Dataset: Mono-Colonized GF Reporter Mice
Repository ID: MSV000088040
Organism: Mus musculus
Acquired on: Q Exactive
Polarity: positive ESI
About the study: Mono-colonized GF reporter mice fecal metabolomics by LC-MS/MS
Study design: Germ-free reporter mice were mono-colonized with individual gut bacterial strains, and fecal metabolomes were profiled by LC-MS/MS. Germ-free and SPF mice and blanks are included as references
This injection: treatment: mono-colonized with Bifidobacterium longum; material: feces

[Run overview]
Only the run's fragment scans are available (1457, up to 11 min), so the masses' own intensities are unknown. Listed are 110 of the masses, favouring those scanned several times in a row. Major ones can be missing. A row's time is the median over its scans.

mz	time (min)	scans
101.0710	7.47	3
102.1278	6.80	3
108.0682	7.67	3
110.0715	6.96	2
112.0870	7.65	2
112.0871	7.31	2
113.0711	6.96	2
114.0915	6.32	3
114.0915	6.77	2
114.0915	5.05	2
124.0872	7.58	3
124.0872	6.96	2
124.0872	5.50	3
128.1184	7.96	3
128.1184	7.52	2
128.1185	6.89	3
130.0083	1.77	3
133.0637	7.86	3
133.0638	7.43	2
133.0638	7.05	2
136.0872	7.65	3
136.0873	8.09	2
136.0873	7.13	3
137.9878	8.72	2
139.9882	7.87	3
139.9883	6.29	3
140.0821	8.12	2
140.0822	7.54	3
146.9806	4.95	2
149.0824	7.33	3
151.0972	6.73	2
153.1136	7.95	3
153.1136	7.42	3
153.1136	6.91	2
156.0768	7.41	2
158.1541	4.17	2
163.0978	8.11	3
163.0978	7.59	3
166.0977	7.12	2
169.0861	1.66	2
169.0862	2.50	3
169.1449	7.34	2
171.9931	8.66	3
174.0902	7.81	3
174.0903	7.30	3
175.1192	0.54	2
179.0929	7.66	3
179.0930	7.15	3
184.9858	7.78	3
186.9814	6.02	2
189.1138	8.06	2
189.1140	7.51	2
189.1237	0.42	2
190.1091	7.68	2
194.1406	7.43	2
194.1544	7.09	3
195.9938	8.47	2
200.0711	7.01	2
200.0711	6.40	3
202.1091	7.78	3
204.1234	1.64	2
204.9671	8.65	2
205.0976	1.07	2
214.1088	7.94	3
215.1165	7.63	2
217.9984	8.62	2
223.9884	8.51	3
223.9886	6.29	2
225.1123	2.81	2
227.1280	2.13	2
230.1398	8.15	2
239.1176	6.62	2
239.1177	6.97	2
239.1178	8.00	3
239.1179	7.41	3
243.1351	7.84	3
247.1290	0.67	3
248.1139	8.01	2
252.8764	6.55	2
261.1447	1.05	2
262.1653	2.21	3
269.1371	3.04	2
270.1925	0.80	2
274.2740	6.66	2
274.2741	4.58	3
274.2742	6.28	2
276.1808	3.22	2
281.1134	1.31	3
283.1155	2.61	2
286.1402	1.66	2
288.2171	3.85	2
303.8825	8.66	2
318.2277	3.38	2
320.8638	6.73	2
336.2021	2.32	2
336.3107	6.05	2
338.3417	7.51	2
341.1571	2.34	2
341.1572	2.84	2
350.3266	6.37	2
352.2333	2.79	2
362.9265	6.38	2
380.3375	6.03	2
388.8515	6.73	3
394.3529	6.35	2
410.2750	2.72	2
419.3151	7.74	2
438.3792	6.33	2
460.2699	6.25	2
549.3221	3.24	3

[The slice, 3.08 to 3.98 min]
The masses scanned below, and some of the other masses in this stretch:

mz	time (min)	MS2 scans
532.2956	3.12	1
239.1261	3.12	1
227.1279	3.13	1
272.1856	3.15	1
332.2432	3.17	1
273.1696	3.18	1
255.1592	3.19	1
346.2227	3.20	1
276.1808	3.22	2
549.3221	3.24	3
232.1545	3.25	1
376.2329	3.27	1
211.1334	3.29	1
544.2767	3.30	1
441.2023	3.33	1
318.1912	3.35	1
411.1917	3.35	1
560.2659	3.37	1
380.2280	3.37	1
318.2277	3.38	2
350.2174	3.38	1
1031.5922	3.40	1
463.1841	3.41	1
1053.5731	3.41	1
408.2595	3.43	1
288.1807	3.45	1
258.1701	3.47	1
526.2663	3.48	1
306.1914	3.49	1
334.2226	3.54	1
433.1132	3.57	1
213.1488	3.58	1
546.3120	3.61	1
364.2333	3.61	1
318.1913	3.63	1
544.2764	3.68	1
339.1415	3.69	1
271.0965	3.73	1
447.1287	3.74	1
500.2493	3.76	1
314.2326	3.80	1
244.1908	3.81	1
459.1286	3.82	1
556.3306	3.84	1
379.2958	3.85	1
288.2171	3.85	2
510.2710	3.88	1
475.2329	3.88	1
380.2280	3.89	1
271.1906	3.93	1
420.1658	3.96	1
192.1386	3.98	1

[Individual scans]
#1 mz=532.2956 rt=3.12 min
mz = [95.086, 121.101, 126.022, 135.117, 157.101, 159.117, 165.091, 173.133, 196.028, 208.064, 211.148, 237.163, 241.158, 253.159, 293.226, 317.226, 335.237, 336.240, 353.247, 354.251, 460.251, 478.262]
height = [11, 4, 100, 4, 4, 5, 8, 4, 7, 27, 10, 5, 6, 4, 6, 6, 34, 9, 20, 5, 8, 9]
Likely formula C26H45NO8S ([M+H]+, ion C26H46NO8S+). Likely class: Steroids and steroid derivatives.
Peak assignments: 95.086 C7H11+ | 121.101 C9H13+ | 126.022 C2H8NO3S+ | 135.117 C10H15+ | 157.101 C12H13+ | 159.117 C12H15+ | 165.091 C10H13O2+ | 173.133 C13H17+ | 196.028 C5H10NO5S+ | 208.064 C7H14NO4S+ | 211.148 C16H19+ | 241.158 C17H21O+ | 253.159 C18H21O+ | 317.226 C24H29+ | 335.237 C24H31O+ | 353.247 C24H33O2+ | 460.251 C26H38NO4S+ | 478.262 C26H40NO5S+ loss of 3 H2O
Structure candidates for C26H45NO8S [M+H]+, most likely first: CC(CCC(=O)NCCS(=O)(=O)O)C1CCC2(O)C3C(O)CC4CC(O)CC(O)C4(C)C3CCC12C, p=0.04 | CC(CCC(=O)NCCS(=O)(=O)O)C1CCC2C3C(O)C(O)C4CC(O)CCC4(C)C3CC(O)C12C (in silico), p=0.03 | CC(CCC(=O)NCCS(=O)(=O)O)C1C(O)CC2C3C(O)C(O)C4CC(O)CCC4(C)C3CCC21C (in silico), p=0.03 | not listed, p=0.90

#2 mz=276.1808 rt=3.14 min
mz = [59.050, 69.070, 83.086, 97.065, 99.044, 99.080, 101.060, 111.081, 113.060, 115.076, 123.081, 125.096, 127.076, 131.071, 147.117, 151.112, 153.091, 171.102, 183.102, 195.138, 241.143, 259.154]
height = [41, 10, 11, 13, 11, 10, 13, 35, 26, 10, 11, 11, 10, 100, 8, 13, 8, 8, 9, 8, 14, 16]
Composition C13H26NO5+; not identified further.
Peak assignments: 59.050 C3H7O+ | 69.070 C5H9+ | 83.086 C6H11+ | 97.065 C6H9O+ | 99.044 C5H7O2+ | 99.080 C6H11O+ | 101.060 C5H9O2+ | 111.081 C7H11O+ | 113.060 C6H9O2+ | 115.076 C6H11O2+ | 123.081 C8H11O+ | 125.096 C8H13O+ | 127.076 C7H11O2+ | 131.071 C6H11O3+ | 147.117 C11H15+ | 151.112 C10H15O+ | 171.102 C9H15O3+ | 183.102 C10H15O3+ | 195.138 C12H19O2+ | 241.143 C13H21O4+ loss of H2O + NH3 | 259.154 C13H23O5+ loss of NH3

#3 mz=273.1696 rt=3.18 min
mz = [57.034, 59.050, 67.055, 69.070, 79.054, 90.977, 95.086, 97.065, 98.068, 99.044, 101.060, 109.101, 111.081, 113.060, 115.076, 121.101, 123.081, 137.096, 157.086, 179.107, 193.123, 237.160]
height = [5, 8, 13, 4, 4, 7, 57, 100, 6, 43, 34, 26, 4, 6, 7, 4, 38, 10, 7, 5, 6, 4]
Composition C14H25O5+; not identified further.
Peak assignments: 57.034 C3H5O+ | 59.050 C3H7O+ | 67.055 C5H7+ | 69.070 C5H9+ | 79.054 C6H7+ | 95.086 C7H11+ | 97.065 C6H9O+ | 99.044 C5H7O2+ | 101.060 C5H9O2+ | 109.101 C8H13+ | 111.081 C7H11O+ | 113.060 C6H9O2+ | 115.076 C6H11O2+ | 121.101 C9H13+ | 123.081 C8H11O+ | 137.096 C9H13O+ | 157.086 C8H13O3+ | 179.107 C11H15O2+ | 193.123 C12H17O2+

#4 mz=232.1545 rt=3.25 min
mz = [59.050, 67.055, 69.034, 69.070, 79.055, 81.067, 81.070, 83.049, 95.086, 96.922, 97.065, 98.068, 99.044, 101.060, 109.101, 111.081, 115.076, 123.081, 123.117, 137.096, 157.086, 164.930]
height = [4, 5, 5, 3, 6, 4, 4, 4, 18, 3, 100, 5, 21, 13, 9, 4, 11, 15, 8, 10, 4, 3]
Likely formula C11H18O4 ([M+NH4]+, ion C11H22NO4+).
Peak assignments: 67.055 C5H7+ | 69.034 C4H5O+ | 79.055 C6H7+ | 81.070 C6H9+ | 95.086 C7H11+ | 97.065 C6H9O+ | 99.044 C5H7O2+ | 101.060 C5H9O2+ | 109.101 C8H13+ | 115.076 C6H11O2+ | 123.081 C8H11O+ | 123.117 C9H15+ | 137.096 C9H13O+

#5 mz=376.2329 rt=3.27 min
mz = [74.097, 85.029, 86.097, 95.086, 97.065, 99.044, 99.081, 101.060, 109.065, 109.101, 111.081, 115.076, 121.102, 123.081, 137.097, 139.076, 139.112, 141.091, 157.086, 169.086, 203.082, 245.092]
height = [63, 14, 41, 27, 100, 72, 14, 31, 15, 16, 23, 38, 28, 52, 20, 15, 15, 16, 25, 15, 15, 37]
Composition C18H34NO7+; not identified further.
Peak assignments: 85.029 C4H5O2+ | 95.086 C7H11+ | 97.065 C6H9O+ | 99.044 C5H7O2+ | 99.081 C6H11O+ | 101.060 C5H9O2+ | 109.065 C7H9O+ | 109.101 C8H13+ | 111.081 C7H11O+ | 115.076 C6H11O2+ | 121.102 C9H13+ | 123.081 C8H11O+ | 137.097 C9H13O+ | 139.076 C8H11O2+ | 139.112 C9H15O+ | 141.091 C8H13O2+ | 157.086 C8H13O3+ | 169.086 C9H13O3+

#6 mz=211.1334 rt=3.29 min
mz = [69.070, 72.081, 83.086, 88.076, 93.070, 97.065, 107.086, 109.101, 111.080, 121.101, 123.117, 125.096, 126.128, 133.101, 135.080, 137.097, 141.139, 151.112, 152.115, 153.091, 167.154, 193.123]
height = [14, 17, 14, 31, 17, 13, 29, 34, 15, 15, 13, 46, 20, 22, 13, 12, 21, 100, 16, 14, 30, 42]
Likely formula C12H18O3 ([M+H]+, ion C12H19O3+).
Peak assignments: 69.070 C5H9+ | 83.086 C6H11+ | 93.070 C7H9+ | 97.065 C6H9O+ | 107.086 C8H11+ | 109.101 C8H13+ | 111.080 C7H11O+ | 121.101 C9H13+ loss of C3H6O3 | 123.117 C9H15+ loss of C3H4O3 | 125.096 C8H13O+ loss of C4H6O2 | 133.101 C10H13+ loss of C2H6O3 | 135.080 C9H11O+ loss of C3H8O2 | 137.097 C9H13O+ loss of C3H6O2 | 151.112 C10H15O+ loss of C2H4O2 | 153.091 C9H13O2+ loss of C3H6O | 193.123 C12H17O2+ loss of H2O

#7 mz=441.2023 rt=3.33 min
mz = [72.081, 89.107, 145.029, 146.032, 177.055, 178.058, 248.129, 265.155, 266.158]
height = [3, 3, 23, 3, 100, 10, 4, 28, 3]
Diferuloyl putrescine, C24H28N2O6, [M+H]+, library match (level 2). SMILES COc1cc(C=CC(=O)NCCCCNC(=O)C=Cc2ccc(O)c(OC)c2)ccc1O. (Benzenoids / Phenols).
Peak assignments: 145.029 C9H5O2+ | 177.055 C10H9O3+ feruloyl acylium | 248.129 C14H18NO3+ from *CCCCNC(=O)C=Cc1ccc(O)c(OC)c1 | 265.155 C14H21N2O3+ from *NCCCCNC(=O)C=Cc1ccc(O)c(OC)c1

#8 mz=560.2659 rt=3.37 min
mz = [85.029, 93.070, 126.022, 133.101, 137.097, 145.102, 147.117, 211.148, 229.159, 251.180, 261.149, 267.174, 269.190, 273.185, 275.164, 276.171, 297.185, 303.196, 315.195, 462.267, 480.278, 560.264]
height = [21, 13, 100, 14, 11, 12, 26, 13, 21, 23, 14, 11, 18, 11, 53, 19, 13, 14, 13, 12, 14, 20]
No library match. No formula scored well. Fragments with one fitting formula: 147.117 C11H15+, 145.102 C11H13+, 137.097 C9H13O+, 133.101 C10H13+, 93.070 C7H9+, 85.029 C4H5O2+.

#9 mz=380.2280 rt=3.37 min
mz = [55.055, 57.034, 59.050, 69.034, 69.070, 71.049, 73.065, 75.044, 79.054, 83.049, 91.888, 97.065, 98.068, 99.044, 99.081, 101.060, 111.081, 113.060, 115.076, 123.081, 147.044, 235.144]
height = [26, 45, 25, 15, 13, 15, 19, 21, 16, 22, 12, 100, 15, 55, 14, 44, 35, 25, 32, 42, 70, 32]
Likely formula C17H30O8 ([M+NH4]+, ion C17H34NO8+).
Peak assignments: 55.055 C4H7+ | 57.034 C3H5O+ | 59.050 C3H7O+ | 69.034 C4H5O+ | 69.070 C5H9+ | 71.049 C4H7O+ | 73.065 C4H9O+ | 75.044 C3H7O2+ | 79.054 C6H7+ | 83.049 C5H7O+ | 97.065 C6H9O+ | 99.044 C5H7O2+ | 99.081 C6H11O+ | 101.060 C5H9O2+ | 111.081 C7H11O+ | 113.060 C6H9O2+ | 115.076 C6H11O2+ | 123.081 C8H11O+ | 147.044 C9H7O2+

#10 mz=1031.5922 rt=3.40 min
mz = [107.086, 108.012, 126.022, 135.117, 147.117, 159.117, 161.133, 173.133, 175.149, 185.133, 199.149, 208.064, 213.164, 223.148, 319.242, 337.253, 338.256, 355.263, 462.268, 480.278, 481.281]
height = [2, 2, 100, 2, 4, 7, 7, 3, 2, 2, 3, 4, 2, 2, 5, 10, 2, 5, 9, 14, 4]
Composition C52H91N2O14S2+; not identified further. Likely class: Steroids and steroid derivatives.
Peak assignments: 126.022 C2H8NO3S+ | 159.117 C12H15+ | 161.133 C12H17+ | 355.263 C24H35O2+ | 462.268 C26H40NO4S+

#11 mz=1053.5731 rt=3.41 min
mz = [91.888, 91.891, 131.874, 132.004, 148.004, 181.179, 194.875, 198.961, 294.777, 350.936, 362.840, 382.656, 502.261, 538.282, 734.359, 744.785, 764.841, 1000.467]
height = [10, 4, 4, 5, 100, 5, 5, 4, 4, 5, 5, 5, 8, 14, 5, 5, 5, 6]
Composition C52H90N2NaO14S2+; not identified further. Likely class: Steroids and steroid derivatives.
Peak assignments: 148.004 C2H7NNaO3S+
Structure candidates for C26H45NO7S [2M+Na]+, most likely first: taurohyocholic acid, CC(CCC(=O)NCCS(=O)(=O)O)C1CCC2C3C(O)C(O)C4CC(O)CCC4(C)C3CCC12C, p=0.11 | CC(CC(O)C(=O)NCCS(=O)(=O)O)C1CCC2C3C(O)CC4CC(O)CCC4(C)C3CCC12C, p=0.06 | Taurocholic acid, CC(CCC(=O)NCCS(=O)(=O)O)C1CCC2C3C(O)CC4CC(O)CCC4(C)C3CC(O)C12C, p=0.05 | CC(CCC(=O)NCCS(=O)(=O)O)C1C(O)CC2C3C(O)CC4CC(O)CCC4(C)C3CCC21C, p=0.03 | not listed, p=0.75

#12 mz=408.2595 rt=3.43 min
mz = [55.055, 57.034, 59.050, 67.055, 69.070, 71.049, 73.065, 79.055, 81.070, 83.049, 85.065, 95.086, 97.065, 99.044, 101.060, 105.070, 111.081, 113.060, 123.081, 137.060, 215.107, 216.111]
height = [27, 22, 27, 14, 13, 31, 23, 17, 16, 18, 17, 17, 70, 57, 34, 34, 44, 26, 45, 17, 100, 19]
Likely formula C19H34O8 ([M+NH4]+, ion C19H38NO8+).
Peak assignments: 55.055 C4H7+ | 57.034 C3H5O+ | 59.050 C3H7O+ | 67.055 C5H7+ | 69.070 C5H9+ | 71.049 C4H7O+ | 73.065 C4H9O+ | 79.055 C6H7+ | 81.070 C6H9+ | 83.049 C5H7O+ | 85.065 C5H9O+ | 95.086 C7H11+ | 97.065 C6H9O+ | 99.044 C5H7O2+ | 101.060 C5H9O2+ | 105.070 C8H9+ | 111.081 C7H11O+ | 113.060 C6H9O2+ | 123.081 C8H11O+ | 137.060 C8H9O2+ | 215.107 C14H15O2+

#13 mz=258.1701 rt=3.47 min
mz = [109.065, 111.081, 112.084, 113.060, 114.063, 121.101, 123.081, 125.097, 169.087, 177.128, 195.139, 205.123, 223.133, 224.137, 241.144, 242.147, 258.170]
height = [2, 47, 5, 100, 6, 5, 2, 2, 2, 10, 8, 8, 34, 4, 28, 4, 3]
Composition C13H24NO4+; not identified further. Likely class: Lactones.
Peak assignments: 111.081 C7H11O+ | 113.060 C6H9O2+ | 121.101 C9H13+ | 177.128 C12H17O+ | 195.139 C12H19O2+ loss of CH5NO2 | 205.123 C13H17O2+ loss of 2 H2O + NH3 | 223.133 C13H19O3+ loss of H2O + NH3 | 241.144 C13H21O4+ loss of NH3 | 258.170 C13H24NO4+ precursor

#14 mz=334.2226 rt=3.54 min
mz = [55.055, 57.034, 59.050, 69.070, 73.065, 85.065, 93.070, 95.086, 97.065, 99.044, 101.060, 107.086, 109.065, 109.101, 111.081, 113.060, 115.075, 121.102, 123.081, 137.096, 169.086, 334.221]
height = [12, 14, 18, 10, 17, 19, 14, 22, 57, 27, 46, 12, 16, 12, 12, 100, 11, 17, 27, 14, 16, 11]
Likely formula C16H28O6 ([M+NH4]+, ion C16H32NO6+).
Peak assignments: 55.055 C4H7+ | 57.034 C3H5O+ | 59.050 C3H7O+ | 69.070 C5H9+ | 73.065 C4H9O+ | 85.065 C5H9O+ | 93.070 C7H9+ | 95.086 C7H11+ | 97.065 C6H9O+ | 99.044 C5H7O2+ | 101.060 C5H9O2+ | 107.086 C8H11+ | 109.065 C7H9O+ | 109.101 C8H13+ | 111.081 C7H11O+ | 113.060 C6H9O2+ | 115.075 C6H11O2+ | 121.102 C9H13+ | 123.081 C8H11O+ | 137.096 C9H13O+ | 169.086 C9H13O3+ | 334.221 C16H32NO6+ precursor

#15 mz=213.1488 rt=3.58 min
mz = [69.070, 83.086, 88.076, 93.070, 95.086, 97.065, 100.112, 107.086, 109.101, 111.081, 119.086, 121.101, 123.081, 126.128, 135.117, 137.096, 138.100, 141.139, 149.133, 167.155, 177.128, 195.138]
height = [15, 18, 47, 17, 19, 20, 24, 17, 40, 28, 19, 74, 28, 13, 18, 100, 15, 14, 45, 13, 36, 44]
Likely formula C12H20O3 ([M+H]+, ion C12H21O3+).
Peak assignments: 69.070 C5H9+ | 83.086 C6H11+ | 93.070 C7H9+ | 95.086 C7H11+ | 97.065 C6H9O+ | 107.086 C8H11+ | 109.101 C8H13+ | 111.081 C7H11O+ | 119.086 C9H11+ | 121.101 C9H13+ loss of C3H8O3 | 123.081 C8H11O+ loss of C4H10O2 | 135.117 C10H15+ loss of C2H6O3 | 137.096 C9H13O+ loss of C3H8O2 | 149.133 C11H17+ loss of CH2O2 + H2O | 177.128 C12H17O+ loss of 2 H2O | 195.138 C12H19O2+ loss of H2O

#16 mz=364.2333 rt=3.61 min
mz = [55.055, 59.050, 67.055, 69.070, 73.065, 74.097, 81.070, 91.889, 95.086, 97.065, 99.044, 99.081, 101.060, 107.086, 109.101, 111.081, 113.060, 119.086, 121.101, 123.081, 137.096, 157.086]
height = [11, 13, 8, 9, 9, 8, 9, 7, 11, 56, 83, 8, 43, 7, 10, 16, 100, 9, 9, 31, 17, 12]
Likely formula C17H30O7 ([M+NH4]+, ion C17H34NO7+).
Peak assignments: 55.055 C4H7+ | 59.050 C3H7O+ | 67.055 C5H7+ | 69.070 C5H9+ | 73.065 C4H9O+ | 81.070 C6H9+ | 95.086 C7H11+ | 97.065 C6H9O+ | 99.044 C5H7O2+ | 99.081 C6H11O+ | 101.060 C5H9O2+ | 107.086 C8H11+ | 109.101 C8H13+ | 111.081 C7H11O+ | 113.060 C6H9O2+ | 119.086 C9H11+ | 121.101 C9H13+ | 123.081 C8H11O+ | 137.096 C9H13O+ | 157.086 C8H13O3+

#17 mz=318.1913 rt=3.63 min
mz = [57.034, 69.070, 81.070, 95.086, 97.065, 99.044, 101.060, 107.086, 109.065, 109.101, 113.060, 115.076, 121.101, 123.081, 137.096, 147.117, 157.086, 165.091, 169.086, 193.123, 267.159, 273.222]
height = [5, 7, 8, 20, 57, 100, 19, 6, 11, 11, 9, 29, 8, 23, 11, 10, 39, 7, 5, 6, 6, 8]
Composition C15H28NO6+; not identified further.
Peak assignments: 57.034 C3H5O+ | 69.070 C5H9+ | 81.070 C6H9+ | 95.086 C7H11+ | 97.065 C6H9O+ | 99.044 C5H7O2+ | 101.060 C5H9O2+ | 107.086 C8H11+ | 109.065 C7H9O+ | 109.101 C8H13+ | 113.060 C6H9O2+ | 115.076 C6H11O2+ | 121.101 C9H13+ | 123.081 C8H11O+ | 137.096 C9H13O+ | 147.117 C11H15+ | 157.086 C8H13O3+ | 165.091 C10H13O2+ | 169.086 C9H13O3+ | 193.123 C12H17O2+

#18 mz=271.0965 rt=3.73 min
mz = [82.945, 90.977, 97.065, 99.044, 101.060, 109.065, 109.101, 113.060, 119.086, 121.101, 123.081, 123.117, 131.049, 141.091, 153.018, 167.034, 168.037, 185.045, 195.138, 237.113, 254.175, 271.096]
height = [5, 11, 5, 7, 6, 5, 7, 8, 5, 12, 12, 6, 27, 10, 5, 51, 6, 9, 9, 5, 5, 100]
Tentatively 5-hydroxy-7-methoxy-2-phenyl-2,3-dihydrochromen-4-one, COc1cc(O)c2c(c1)OC(c1ccccc1)CC2=O or a related isomer (C16H14O4, [M+H]+).
Peak assignments: 97.065 C6H9O+ | 99.044 C5H7O2+ | 101.060 C5H9O2+ | 109.065 C7H9O+ | 113.060 C6H9O2+ | 119.086 C9H11+ | 123.081 C8H11O+ | 131.049 C9H7O+ | 153.018 C7H5O4+ | 167.034 C8H7O4+ | 271.096 C16H15O4+ precursor
Structure candidates for C16H14O4 [M+H]+, most likely first: 5-hydroxy-7-methoxy-2-phenyl-2,3-dihydrochromen-4-one, COc1cc(O)c2c(c1)OC(c1ccccc1)CC2=O, p=0.26 | Alpinetin, COc1cc(O)cc2c1C(=O)CC(c1ccccc1)O2, p=0.07 | 6-hydroxy-5-methoxy-2-phenyl-2,3-dihydrochromen-4-one, COc1c(O)ccc2c1C(=O)CC(c1ccccc1)O2, p=0.04 | not listed, p=0.63

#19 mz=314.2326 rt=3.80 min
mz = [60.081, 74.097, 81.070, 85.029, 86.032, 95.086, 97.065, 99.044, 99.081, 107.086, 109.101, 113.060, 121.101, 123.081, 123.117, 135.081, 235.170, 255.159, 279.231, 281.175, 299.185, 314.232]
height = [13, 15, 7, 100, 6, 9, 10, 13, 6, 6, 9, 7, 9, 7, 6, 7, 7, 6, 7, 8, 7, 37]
Level 3: CAR 10:1 | C17H31NO4 | [M+H]+.
Peak assignments: 60.081 C3H10N+ | 74.097 C4H12N+ | 81.070 C6H9+ | 85.029 C4H5O2+ | 95.086 C7H11+ | 97.065 C6H9O+ | 99.044 C5H7O2+ | 99.081 C6H11O+ | 107.086 C8H11+ | 109.101 C8H13+ | 113.060 C6H9O2+ | 121.101 C9H13+ | 123.081 C8H11O+ | 123.117 C9H15+ | 135.081 C9H11O+ | 235.170 C15H23O2+ | 255.159 C14H23O4+ loss of C3H9N | 314.232 C17H32NO4+ precursor

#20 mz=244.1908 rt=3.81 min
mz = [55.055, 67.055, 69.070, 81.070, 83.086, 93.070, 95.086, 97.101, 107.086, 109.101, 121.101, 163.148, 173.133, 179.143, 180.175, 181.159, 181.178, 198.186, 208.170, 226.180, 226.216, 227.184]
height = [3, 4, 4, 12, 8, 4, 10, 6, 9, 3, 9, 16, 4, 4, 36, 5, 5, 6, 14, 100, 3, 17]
Likely formula C13H25NO3 ([M+H]+, ion C13H26NO3+). Likely class: Fatty Acyls.
Peak assignments: 69.070 C5H9+ | 81.070 C6H9+ | 83.086 C6H11+ | 93.070 C7H9+ | 95.086 C7H11+ | 97.101 C7H13+ | 107.086 C8H11+ | 121.101 C9H13+ | 163.148 C12H19+ | 179.143 C12H19O+ | 180.175 C12H22N+ loss of CH2O2 + H2O | 181.159 C12H21O+ loss of CH5NO2 | 198.186 C12H24NO+ loss of CH2O2 | 208.170 C13H22NO+ loss of 2 H2O | 226.180 C13H24NO2+ loss of H2O
Structure candidates for C13H25NO3 [M+H]+, most likely first: 13-amino-13-oxotridecanoic acid, NC(=O)CCCCCCCCCCCC(=O)O (in silico), p=0.21 | not listed, p=0.79

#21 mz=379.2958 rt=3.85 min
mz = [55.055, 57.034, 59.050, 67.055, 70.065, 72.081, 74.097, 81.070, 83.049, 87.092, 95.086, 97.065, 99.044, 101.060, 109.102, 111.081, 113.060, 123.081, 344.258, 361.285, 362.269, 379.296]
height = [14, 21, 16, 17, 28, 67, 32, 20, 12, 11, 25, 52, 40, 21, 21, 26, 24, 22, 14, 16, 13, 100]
Ion formula probably C22H39N2O3+.
Peak assignments: 55.055 C4H7+ | 57.034 C3H5O+ | 59.050 C3H7O+ | 67.055 C5H7+ | 70.065 C4H8N+ | 72.081 C4H10N+ | 74.097 C4H12N+ | 81.070 C6H9+ | 83.049 C5H7O+ | 87.092 C4H11N2+ | 95.086 C7H11+ | 97.065 C6H9O+ | 99.044 C5H7O2+ | 101.060 C5H9O2+ | 109.102 C8H13+ | 111.081 C7H11O+ | 113.060 C6H9O2+ | 123.081 C8H11O+ | 344.258 C22H34NO2+ loss of H2O + NH3 | 361.285 C22H37N2O2+ loss of H2O | 362.269 C22H36NO3+ loss of NH3 | 379.296 C22H39N2O3+ precursor

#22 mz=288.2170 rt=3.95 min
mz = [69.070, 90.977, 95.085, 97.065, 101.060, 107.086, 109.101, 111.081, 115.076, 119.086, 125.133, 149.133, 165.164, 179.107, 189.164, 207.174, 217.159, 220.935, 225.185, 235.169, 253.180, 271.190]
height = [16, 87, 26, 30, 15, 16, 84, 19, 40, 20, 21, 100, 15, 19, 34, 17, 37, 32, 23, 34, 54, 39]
Likely formula C15H26O4 ([M+NH4]+, ion C15H30NO4+).
Peak assignments: 69.070 C5H9+ | 95.085 C7H11+ | 97.065 C6H9O+ | 101.060 C5H9O2+ | 107.086 C8H11+ | 109.101 C8H13+ | 111.081 C7H11O+ | 115.076 C6H11O2+ | 119.086 C9H11+ | 125.133 C9H17+ | 149.133 C11H17+ | 165.164 C12H21+ | 189.164 C14H21+ | 207.174 C14H23O+ | 217.159 C15H21O+ | 225.185 C14H25O2+ loss of CH5NO2 | 235.169 C15H23O2+ loss of 2 H2O + NH3 | 253.180 C15H25O3+ loss of H2O + NH3 | 271.190 C15H27O4+ loss of NH3

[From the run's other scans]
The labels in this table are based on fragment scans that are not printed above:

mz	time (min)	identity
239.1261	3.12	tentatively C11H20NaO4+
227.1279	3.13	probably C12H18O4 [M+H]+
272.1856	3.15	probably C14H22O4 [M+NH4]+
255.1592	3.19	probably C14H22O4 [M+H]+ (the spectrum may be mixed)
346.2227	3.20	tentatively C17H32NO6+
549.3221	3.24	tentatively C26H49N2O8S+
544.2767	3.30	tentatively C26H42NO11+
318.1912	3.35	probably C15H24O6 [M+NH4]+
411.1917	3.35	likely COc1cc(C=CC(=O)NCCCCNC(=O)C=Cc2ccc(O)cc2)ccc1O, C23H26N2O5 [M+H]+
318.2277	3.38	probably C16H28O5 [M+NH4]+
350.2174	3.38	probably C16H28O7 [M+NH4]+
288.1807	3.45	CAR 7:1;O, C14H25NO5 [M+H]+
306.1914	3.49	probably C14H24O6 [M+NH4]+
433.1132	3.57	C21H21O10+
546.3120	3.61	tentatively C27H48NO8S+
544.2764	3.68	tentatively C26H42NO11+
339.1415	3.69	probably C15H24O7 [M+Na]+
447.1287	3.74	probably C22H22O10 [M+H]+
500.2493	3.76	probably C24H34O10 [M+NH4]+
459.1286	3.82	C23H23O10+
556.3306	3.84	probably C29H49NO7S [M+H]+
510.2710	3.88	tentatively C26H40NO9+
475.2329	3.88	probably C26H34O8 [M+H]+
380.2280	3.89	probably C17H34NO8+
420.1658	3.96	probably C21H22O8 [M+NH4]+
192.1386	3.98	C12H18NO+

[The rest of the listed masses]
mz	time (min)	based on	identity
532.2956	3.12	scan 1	probably C26H45NO8S [M+H]+
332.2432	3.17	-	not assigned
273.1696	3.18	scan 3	C14H25O5+
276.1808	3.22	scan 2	C13H26NO5+
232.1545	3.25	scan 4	probably C11H18O4 [M+NH4]+
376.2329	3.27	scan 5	C18H34NO7+
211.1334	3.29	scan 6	probably C12H18O3 [M+H]+
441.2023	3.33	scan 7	putatively Diferuloyl putrescine, C24H28N2O6 [M+H]+
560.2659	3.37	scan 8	not assigned
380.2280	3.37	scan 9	probably C17H30O8 [M+NH4]+
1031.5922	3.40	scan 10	C52H91N2O14S2+
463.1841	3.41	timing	probably [M+Na]+ of the molecule that gives 441.2023 (putatively Diferuloyl putrescine)
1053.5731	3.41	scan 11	C52H90N2NaO14S2+
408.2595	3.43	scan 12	probably C19H34O8 [M+NH4]+
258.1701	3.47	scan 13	C13H24NO4+
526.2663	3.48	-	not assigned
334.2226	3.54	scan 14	probably C16H28O6 [M+NH4]+
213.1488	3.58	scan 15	probably C12H20O3 [M+H]+
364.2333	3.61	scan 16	probably C17H30O7 [M+NH4]+
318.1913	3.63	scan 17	C15H28NO6+
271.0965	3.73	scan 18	tentatively 5-hydroxy-7-methoxy-2-phenyl-2,3-dihydrochromen-4-one or an isomer, C16H14O4 [M+H]+
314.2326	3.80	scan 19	CAR 10:1, C17H31NO4 [M+H]+
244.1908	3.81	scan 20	probably C13H25NO3 [M+H]+
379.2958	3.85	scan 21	tentatively C22H39N2O3+
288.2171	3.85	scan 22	probably C15H26O4 [M+NH4]+
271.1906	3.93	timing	probably [M+H]+ of the molecule that gives 288.2171 (C15H26O4)

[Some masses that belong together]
- At 3.33 min, 2 masses probably come from one molecule, putatively Diferuloyl putrescine (C24H28N2O6): 441.2023 [M+H]+ and 463.1841 [M+Na]+.
- At 3.85 min, 2 masses probably come from one molecule, C15H26O4: 288.2171 [M+NH4]+ and 271.1906 [M+H]+.